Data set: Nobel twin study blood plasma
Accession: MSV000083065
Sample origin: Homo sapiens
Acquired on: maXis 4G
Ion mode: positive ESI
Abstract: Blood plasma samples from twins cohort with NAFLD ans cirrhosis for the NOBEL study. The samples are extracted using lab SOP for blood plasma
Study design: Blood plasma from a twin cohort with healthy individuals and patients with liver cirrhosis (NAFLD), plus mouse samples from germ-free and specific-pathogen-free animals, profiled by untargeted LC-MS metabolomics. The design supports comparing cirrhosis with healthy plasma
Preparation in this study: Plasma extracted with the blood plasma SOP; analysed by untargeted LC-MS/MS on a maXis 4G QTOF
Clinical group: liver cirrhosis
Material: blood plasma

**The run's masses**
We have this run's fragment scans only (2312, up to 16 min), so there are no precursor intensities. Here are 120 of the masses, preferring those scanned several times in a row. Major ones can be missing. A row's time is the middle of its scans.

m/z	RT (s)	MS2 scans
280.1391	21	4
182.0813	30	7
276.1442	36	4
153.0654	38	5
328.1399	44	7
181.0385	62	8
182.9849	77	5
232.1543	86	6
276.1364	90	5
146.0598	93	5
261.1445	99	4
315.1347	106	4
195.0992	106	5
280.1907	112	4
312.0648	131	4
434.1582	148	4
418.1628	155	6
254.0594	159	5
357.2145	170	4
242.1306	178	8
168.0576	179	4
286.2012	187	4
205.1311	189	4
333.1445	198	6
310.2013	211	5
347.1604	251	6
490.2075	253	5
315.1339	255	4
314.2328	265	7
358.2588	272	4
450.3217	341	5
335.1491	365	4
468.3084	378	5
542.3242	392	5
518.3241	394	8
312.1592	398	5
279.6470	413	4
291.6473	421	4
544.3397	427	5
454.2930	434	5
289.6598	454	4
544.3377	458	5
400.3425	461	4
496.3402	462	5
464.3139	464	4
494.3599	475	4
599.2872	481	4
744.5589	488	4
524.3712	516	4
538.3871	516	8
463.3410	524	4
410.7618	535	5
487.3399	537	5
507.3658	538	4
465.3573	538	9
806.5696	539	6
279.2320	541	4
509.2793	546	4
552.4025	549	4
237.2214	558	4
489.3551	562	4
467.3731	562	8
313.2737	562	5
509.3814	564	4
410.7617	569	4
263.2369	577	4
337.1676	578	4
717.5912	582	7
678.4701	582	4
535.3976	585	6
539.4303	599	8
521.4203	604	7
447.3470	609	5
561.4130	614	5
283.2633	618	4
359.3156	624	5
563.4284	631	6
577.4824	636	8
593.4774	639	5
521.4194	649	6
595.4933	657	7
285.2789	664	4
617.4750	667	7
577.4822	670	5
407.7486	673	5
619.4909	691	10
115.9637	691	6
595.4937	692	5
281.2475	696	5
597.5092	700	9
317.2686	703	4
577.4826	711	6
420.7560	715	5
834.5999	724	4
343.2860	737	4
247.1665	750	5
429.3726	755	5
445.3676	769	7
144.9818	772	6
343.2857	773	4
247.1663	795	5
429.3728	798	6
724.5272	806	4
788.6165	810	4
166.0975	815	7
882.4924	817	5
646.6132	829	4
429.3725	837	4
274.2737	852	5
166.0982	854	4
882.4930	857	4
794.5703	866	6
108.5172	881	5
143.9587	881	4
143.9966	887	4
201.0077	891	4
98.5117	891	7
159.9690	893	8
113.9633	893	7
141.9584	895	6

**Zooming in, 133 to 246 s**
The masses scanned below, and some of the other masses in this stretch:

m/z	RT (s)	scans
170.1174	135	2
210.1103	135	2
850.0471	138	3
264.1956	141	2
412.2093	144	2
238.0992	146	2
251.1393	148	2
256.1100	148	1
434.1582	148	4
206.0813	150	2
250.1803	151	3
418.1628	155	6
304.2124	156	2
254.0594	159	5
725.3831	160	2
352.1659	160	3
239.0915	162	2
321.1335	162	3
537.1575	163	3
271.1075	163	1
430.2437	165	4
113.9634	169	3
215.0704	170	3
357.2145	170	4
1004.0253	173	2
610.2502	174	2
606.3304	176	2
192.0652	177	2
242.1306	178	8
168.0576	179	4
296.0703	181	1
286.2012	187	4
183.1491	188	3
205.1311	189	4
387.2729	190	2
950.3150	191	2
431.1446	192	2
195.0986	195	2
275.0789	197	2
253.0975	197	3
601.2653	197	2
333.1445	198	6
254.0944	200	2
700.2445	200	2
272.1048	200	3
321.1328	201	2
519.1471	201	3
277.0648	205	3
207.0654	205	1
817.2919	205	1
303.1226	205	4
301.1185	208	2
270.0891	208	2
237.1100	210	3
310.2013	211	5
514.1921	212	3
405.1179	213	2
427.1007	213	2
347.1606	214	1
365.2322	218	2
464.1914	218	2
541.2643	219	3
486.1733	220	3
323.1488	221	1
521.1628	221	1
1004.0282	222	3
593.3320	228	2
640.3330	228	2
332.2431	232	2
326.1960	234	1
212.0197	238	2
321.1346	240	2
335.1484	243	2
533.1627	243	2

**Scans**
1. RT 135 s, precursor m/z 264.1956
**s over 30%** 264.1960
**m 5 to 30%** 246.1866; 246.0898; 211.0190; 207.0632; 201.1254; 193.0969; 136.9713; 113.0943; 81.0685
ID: Ion formula C16H26NO2+; adduct and structure open.

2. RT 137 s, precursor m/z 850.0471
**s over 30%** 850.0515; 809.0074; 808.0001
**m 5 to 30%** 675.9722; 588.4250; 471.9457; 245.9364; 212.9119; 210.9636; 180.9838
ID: Losses from the precursor: C3H6 to 808.0001.

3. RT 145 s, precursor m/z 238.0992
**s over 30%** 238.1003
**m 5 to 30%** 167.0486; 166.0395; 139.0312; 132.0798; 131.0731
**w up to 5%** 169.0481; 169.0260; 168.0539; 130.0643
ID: Ion formula C13H17ClNO+; adduct and structure open.
Peak assignments:
130.0643: C9H8N+
131.0731: C9H9N+•
132.0798: C9H10N+
139.0312: C8H8Cl+ loss of C5H9NO
167.0486: C9H10ClN+•
238.1003: C13H17ClNO+ precursor

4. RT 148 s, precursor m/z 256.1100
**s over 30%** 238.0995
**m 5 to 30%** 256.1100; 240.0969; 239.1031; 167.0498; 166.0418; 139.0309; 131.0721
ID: Level 2: Radafaxine | C13H18ClNO2 | [M+H]+ | CC1NC(C)(C)COC1(O)c1cccc(Cl)c1 Could also be hydroxybupropion (CC(NC(C)(C)CO)C(=O)c1cccc(Cl)c1).
Peak assignments:
139.0309: C8H8Cl+
166.0418: C9H9ClN+ loss of C4H10O2
167.0498: C9H10ClN+•
238.0995: C13H17ClNO+ loss of H2O
256.1100: C13H19ClNO2+ precursor

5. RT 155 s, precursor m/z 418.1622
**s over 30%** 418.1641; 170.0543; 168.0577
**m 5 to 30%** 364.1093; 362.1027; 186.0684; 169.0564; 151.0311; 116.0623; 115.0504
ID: [M+H]+ of C19H28ClNO7; a weak lead is CC(NC(C)(C)C)C(OC1OC(C(=O)O)C(O)C(O)C1O)c1cccc(Cl)c1 or something close to it. Class: Organooxygen compounds.
Peak assignments:
116.0623: C9H8+•
151.0311: C9H8Cl+
168.0577: C9H11ClN+
186.0684: C9H13ClNO+
418.1641: C19H29ClNO7+ precursor

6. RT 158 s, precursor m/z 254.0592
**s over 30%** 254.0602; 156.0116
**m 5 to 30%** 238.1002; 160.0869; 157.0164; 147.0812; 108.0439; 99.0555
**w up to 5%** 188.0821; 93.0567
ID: C10H12N3O3S+; most likely C10H11N3O3S as [M+H]+. No structure assigned. Class: Benzene and substituted derivatives.
Peak assignments:
99.0555: C4H7N2O+
108.0439: C6H6NO+
156.0116: C6H6NO2S+ loss of C4H6N2O
160.0869: C9H10N3+ loss of CH2O3S
188.0821: C10H10N3O+ loss of H2O2S
254.0602: C10H12N3O3S+ precursor

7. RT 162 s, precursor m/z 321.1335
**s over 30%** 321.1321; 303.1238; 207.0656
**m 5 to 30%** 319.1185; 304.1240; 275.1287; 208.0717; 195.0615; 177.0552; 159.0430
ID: [M+H]+ of C17H20O6; probably mycophenolic acid, COc1c(C)c2c(c(O)c1CC=C(C)CCC(=O)O)C(=O)OC2 or a near isomer. Class: Isocoumarans. This scan alone may not settle the call.
Peak assignments:
159.0430: C10H7O2+
177.0552: C10H9O3+
207.0656: C11H11O4+
321.1321: C17H21O6+ precursor
Possible structures for C17H20O6 [M+H]+ (probability):
24% mycophenolic acid, COc1c(C)c2c(c(O)c1CC=C(C)CCC(=O)O)C(=O)OC2
12% COc1c(C)c2c(c(O)c1CCC(C)=CCC(=O)O)C(=O)OC2
10% COc1c(C)c2c(c(O)c1CCC1(C)CCC(=O)O1)C(=O)OC2
9% COc1c(C)c2c(c(O)c1CCC=CCCC(=O)O)C(=O)OC2
9% COc1c(C)c2c(c(O)c1CC=C(C)CCC(=O)O)CC(=O)O2
36% something else

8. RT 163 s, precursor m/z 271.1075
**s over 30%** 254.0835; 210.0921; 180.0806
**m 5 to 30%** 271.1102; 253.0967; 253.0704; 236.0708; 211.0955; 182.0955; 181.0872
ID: Ion formula C15H15N2O3+; adduct and structure open. Another ion of the same compound would help confirm this.
Peak assignments:
180.0806: C13H10N+ loss of C2H5NO3
182.0955: C13H12N+ loss of C2H3NO3
236.0708: C15H10NO2+ loss of H2O + NH3
253.0967: C15H13N2O2+ loss of H2O
271.1102: C15H15N2O3+ precursor

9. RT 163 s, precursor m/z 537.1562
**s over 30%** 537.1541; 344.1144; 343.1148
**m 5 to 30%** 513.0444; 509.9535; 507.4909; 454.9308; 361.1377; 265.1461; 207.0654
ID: Ion formula probably C23H30NaO13+. This scan alone may not settle the call.

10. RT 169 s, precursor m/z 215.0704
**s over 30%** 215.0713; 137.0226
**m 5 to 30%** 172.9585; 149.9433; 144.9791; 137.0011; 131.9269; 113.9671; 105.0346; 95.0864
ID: C13H11O3+; most likely C13H10O3 as [M+H]+. No structure assigned.
Peak assignments:
137.0226: C7H5O3+ loss of C6H6
215.0713: C13H11O3+ precursor
Possible structures for C13H10O3 [M+H]+ (probability):
33% 2,4-Dihydroxybenzophenone, O=C(c1ccccc1)c1ccc(O)cc1O
67% something else

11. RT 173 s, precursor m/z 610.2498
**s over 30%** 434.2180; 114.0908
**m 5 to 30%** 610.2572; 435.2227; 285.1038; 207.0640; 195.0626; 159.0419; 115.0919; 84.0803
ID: Ion formula probably C29H40NO13+.
Peak assignments:
84.0803: C5H10N+
114.0908: C6H12NO+
207.0640: C11H11O4+
434.2180: C23H32NO7+

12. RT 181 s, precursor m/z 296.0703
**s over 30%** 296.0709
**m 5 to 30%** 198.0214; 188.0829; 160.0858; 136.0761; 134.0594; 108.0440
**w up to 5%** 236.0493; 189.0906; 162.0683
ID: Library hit: Acetyl-sulfamethoxazole; C12H13N3O4S; [M+H]+; S(=O)(=O)(Nc1cc(C)on1)c1ccc(NC(C)=O)cc1.
Peak assignments:
108.0440: C6H6NO+
134.0594: C8H8NO+ (piece *c1ccc(NC(C)=O)cc1)
136.0761: C8H10NO+ (piece *c1ccc(NC(C)=O)cc1)
160.0858: C9H10N3+
198.0214: C8H8NO3S+ (piece *S(=O)(=O)c1ccc(NC(C)=O)cc1)
236.0493: C10H10N3O2S+ loss of C2H4O2
296.0709: C12H14N3O4S+ precursor

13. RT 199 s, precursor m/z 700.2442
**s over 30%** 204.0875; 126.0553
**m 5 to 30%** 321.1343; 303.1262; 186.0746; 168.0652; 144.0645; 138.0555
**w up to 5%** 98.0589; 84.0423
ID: Fragments with one fitting formula: 168.0652 C8H10NO3+, 126.0553 C6H8NO2+.

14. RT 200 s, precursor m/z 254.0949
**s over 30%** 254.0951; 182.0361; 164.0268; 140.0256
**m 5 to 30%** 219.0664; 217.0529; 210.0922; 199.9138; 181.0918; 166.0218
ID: Ion formula probably C13H17ClNO2+. Another ion of the same compound would help confirm this.

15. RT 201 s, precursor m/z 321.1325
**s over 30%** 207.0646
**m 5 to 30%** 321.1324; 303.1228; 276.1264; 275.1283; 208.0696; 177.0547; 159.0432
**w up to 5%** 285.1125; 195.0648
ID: Putatively mycophenolic acid (C17H20O6, [M+H]+): C1OC(=O)c2c(O)c(CC=C(C)CCC(=O)O)c(OC)c(C)c21.
Peak assignments:
159.0432: C10H7O2+
177.0547: C10H9O3+
195.0648: C10H11O4+ (piece *c1c(O)c2c(c(C)c1OC)COC2=O)
207.0646: C11H11O4+ (piece *Cc1c(O)c2c(c(C)c1OC)COC2=O)
275.1283: C16H19O4+ loss of CH2O2
285.1125: C17H17O4+ loss of 2 H2O
303.1228: C17H19O5+ loss of H2O
321.1324: C17H21O6+ precursor

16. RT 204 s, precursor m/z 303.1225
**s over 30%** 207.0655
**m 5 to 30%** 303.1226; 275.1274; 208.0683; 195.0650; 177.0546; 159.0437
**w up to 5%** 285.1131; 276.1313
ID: Appears at about the same time as scan 15, and the two masses fit one molecule, C17H20O6, as [M+H]+ there and [M+H-H2O]+ here. The ion is then C17H19O5+.
Peak assignments:
159.0437: C10H7O2+
177.0546: C10H9O3+
195.0650: C10H11O4+
207.0655: C11H11O4+ loss of C6H8O
275.1274: C16H19O4+ loss of CO
303.1226: C17H19O5+ precursor

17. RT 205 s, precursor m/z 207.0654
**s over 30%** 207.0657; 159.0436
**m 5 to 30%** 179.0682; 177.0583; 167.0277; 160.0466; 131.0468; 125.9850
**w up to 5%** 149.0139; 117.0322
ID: Ion formula C11H11O4+; adduct and structure open. Possibly formed in the source.
Peak assignments:
159.0436: C10H7O2+ loss of CH4O2
207.0657: C11H11O4+ precursor

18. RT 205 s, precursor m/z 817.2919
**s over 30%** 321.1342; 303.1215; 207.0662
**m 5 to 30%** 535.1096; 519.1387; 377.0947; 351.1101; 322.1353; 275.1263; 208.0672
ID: Ion formula probably C40H49O18+.

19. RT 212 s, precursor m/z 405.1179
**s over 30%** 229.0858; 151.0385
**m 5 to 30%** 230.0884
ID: C20H21O9+; most likely C20H20O9 as [M+H]+. No structure assigned.
Peak assignments:
151.0385: C8H7O3+
229.0858: C14H13O3+
Possible structures for C20H20O9 [M+H]+ (probability):
20% COc1ccc(C(=O)c2ccccc2)c(OC2OC(C(=O)O)C(O)C(O)C2O)c1 (in silico)
80% something else

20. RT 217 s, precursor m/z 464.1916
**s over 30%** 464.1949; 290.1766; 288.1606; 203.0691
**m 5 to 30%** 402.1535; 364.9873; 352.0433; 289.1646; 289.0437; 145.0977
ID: Ion formula probably C23H30NO9+.

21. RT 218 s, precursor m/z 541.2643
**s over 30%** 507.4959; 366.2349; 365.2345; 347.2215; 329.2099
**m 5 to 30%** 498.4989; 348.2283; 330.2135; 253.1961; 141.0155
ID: Ion formula probably C27H41O11+. This scan alone may not settle the call.

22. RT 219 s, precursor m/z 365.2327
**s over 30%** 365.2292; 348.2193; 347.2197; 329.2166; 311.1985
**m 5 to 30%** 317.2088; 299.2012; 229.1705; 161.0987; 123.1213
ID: C21H33O5+; most likely C21H32O5 as [M+H]+. No structure assigned. Much of the strong signal is not assigned to this ion.

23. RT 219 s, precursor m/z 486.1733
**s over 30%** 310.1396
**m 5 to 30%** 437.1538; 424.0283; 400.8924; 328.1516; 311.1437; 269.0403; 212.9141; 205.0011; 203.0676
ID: Ion formula probably C23H29NNaO9+. Another ion of the same compound would help confirm this.
Peak assignments:
203.0676: C10H12NaO3+
310.1396: C16H22O6+•
328.1516: C17H23NNaO4+

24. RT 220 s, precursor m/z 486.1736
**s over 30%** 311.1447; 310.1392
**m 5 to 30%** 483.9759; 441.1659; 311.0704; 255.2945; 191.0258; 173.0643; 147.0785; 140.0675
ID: Ion formula probably C23H29NNaO9+.

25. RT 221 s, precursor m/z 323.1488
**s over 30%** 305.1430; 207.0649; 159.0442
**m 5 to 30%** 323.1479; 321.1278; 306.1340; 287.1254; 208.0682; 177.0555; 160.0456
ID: C17H23O6+; most likely C17H22O6 as [M+H]+. No structure assigned. Class: Isocoumarans.
Peak assignments:
159.0442: C10H7O2+
207.0649: C11H11O4+
323.1479: C17H23O6+ precursor
Possible structures for C17H22O6 [M+H]+ (probability):
22% COc1c(C)c2c(c(O)c1CC=C(C)CCC(O)O)C(=O)OC2
12% COc1c(C)c2c(c(O)c1CCCCCCC(=O)O)C(=O)OC2
4% Mycophendic acid, COc1c(C)c2c(c(O)c1CCC(C)CCC(=O)O)C(=O)OC2
62% something else

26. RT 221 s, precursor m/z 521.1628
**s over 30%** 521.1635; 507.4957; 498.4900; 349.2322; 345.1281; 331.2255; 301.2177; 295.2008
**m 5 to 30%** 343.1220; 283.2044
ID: Ion formula probably C23H30NaO12+. This scan alone may not settle the call.

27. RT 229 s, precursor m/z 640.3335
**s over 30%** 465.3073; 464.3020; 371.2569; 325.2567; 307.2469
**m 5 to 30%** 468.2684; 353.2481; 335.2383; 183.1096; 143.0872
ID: Ion formula C32H50NO12+; adduct and structure open. This scan alone may not settle the call.

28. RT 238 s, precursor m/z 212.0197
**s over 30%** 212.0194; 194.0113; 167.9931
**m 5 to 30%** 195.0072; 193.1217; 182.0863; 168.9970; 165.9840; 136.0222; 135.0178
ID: Ion formula probably C9H10NOS2+.
Peak assignments:
136.0222: C7H6NS+ loss of C2H4OS
167.9931: C7H6NS2+ loss of C2H4O
212.0194: C9H10NOS2+ precursor
Possible structures for C9H9NOS2 [M+H]+ (probability):
43% 2-(1,3-benzothiazol-2-ylsulfanyl)ethanol, OCCSc1nc2ccccc2s1
57% something else

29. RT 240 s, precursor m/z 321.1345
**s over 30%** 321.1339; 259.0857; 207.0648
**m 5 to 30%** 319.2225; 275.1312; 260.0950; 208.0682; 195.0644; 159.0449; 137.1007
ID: [M+H]+ of C17H20O6; a weak lead is mycophenolic acid, COc1c(C)c2c(c(O)c1CC=C(C)CCC(=O)O)C(=O)OC2 or something close to it. This scan alone may not settle the call.
Peak assignments:
195.0644: C10H11O4+
207.0648: C11H11O4+
321.1339: C17H21O6+ precursor
Possible structures for C17H20O6 [M+H]+ (probability):
29% mycophenolic acid, COc1c(C)c2c(c(O)c1CC=C(C)CCC(=O)O)C(=O)OC2
7% COc1c(C)c2c(c(O)c1CCC1(C)CCC(=O)O1)C(=O)OC2
7% COc1c(C)c2c(c(O)c1CC=CCC(C)C(=O)O)C(=O)OC2
6% COc1c(C)c2c(c(O)c1CCC(C)=CCC(=O)O)C(=O)OC2
6% COc1c(C)c2c(c(O)c1CC=CCCCC(=O)O)C(=O)OC2
45% something else

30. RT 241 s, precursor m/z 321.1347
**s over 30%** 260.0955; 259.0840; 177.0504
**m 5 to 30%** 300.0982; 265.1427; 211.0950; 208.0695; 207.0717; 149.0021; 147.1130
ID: No confident match or formula.

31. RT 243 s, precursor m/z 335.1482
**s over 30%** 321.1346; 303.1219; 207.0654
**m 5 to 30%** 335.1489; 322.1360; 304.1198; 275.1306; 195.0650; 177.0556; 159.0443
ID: Level 2: C18H22O6 | [M+H]+ | COC(=O)CCC(C)=CCc1c(O)c2c(c(C)c1OC)COC2=O.
Peak assignments:
159.0443: C10H7O2+
195.0650: C10H11O4+ (piece *c1c(O)c2c(c(C)c1OC)COC2=O)
207.0654: C11H11O4+ (piece *Cc1c(O)c2c(c(C)c1OC)COC2=O)
303.1219: C17H19O5+ loss of CH4O
335.1489: C18H23O6+ precursor

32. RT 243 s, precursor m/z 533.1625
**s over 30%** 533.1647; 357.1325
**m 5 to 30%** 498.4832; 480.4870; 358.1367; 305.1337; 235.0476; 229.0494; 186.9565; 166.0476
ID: Ion formula probably C24H30NaO12+.
Peak assignments:
229.0494: C13H9O4+
357.1325: C20H21O6+
533.1647: C24H30NaO12+ precursor

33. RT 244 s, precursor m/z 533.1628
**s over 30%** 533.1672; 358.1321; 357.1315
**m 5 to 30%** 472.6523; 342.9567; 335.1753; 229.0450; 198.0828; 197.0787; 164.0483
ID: Losses from the precursor: C6H8O6 to 357.1315.

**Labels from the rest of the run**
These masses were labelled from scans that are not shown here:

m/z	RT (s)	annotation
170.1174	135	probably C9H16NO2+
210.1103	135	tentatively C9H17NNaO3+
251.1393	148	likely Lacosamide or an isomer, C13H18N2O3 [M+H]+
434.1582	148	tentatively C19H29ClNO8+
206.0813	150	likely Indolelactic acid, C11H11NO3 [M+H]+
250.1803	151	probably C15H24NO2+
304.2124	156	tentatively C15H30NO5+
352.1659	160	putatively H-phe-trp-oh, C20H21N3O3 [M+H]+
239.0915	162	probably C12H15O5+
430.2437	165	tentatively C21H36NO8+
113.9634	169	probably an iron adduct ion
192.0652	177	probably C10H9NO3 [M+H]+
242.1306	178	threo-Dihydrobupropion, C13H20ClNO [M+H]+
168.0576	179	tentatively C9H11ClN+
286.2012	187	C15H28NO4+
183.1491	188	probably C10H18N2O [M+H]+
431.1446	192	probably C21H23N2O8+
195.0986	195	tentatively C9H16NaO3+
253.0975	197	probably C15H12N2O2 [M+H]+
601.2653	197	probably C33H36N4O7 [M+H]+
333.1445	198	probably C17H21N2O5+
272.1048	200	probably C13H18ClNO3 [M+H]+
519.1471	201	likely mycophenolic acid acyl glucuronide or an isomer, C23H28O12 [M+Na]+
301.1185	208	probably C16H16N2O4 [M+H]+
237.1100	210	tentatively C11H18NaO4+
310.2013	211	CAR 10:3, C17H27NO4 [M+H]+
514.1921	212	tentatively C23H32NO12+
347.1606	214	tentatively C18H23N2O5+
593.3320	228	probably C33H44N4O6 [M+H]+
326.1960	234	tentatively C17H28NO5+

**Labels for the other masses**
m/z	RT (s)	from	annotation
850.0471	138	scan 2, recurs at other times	unassigned (perhaps background, or a peak's tail)
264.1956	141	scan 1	probably C16H26NO2+
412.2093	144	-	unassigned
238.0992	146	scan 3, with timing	probably [M+H-H2O]+ of the molecule that gives 256.1100 (putatively Radafaxine or an isomer)
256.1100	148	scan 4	putatively Radafaxine or an isomer, C13H18ClNO2 [M+H]+
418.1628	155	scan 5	tentatively CC(NC(C)(C)C)C(OC1OC(C(=O)O)C(O)C(O)C1O)c1cccc(Cl)c1 or an isomer, C19H28ClNO7 [M+H]+
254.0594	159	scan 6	probably C10H11N3O3S [M+H]+
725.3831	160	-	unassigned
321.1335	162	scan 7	likely mycophenolic acid or an isomer, C17H20O6 [M+H]+
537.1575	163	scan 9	tentatively C23H30NaO13+
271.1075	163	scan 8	probably C15H15N2O3+
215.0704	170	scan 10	probably C13H10O3 [M+H]+
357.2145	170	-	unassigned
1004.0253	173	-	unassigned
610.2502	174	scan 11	tentatively C29H40NO13+
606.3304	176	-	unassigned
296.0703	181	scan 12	putatively Acetyl-sulfamethoxazole, C12H13N3O4S [M+H]+
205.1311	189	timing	probably [M+Na]+ of the molecule that gives 183.1491 (C10H18N2O)
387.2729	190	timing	probably [2M+Na]+ of the molecule that gives 183.1491 (C10H18N2O)
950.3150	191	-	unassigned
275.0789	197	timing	probably [M+Na]+ of the molecule that gives 253.0975 (C15H12N2O2)
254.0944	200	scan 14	tentatively C13H17ClNO2+
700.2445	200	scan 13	unassigned
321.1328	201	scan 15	putatively mycophenolic acid, C17H20O6 [M+H]+
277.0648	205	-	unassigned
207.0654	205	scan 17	probably C11H11O4+
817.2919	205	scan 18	tentatively C40H49O18+
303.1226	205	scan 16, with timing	probably [M+H-H2O]+ of the molecule that gives 321.1328 (putatively mycophenolic acid)
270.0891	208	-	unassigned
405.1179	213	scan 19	probably C20H20O9 [M+H]+
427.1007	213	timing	probably [M+Na]+ of the molecule that gives 405.1179 (C20H20O9)
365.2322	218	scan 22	probably C21H32O5 [M+H]+ (the spectrum may be mixed)
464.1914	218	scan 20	tentatively C23H30NO9+
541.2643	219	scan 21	tentatively C27H41O11+
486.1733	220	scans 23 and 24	tentatively C23H29NNaO9+
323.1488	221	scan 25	probably C17H22O6 [M+H]+
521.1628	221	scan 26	tentatively C23H30NaO12+
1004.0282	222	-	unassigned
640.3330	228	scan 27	probably C32H50NO12+
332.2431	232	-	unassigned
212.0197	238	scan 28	tentatively C9H10NOS2+
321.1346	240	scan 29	tentatively mycophenolic acid or an isomer, C17H20O6 [M+H]+
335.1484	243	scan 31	putatively COC(=O)CCC(C)=CCc1c(O)c2c(c(C)c1OC)COC2=O, C18H22O6 [M+H]+
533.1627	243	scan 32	tentatively C24H30NaO12+

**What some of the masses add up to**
- At 148 s, 2 masses probably come from one molecule, putatively Radafaxine or an isomer (C13H18ClNO2): 256.1100 [M+H]+ and 238.0992 [M+H-H2O]+.
- At 188 s, 3 masses probably come from one molecule, C10H18N2O: 183.1491 [M+H]+, 205.1311 [M+Na]+ and 387.2729 [2M+Na]+.
- At 197 s, 2 masses probably come from one molecule, C15H12N2O2: 253.0975 [M+H]+ and 275.0789 [M+Na]+.
- At 201 s, 2 masses probably come from one molecule, putatively mycophenolic acid (C17H20O6): 321.1328 [M+H]+ and 303.1226 [M+H-H2O]+.
- At 213 s, 2 masses probably come from one molecule, C20H20O9: 405.1179 [M+H]+ and 427.1007 [M+Na]+.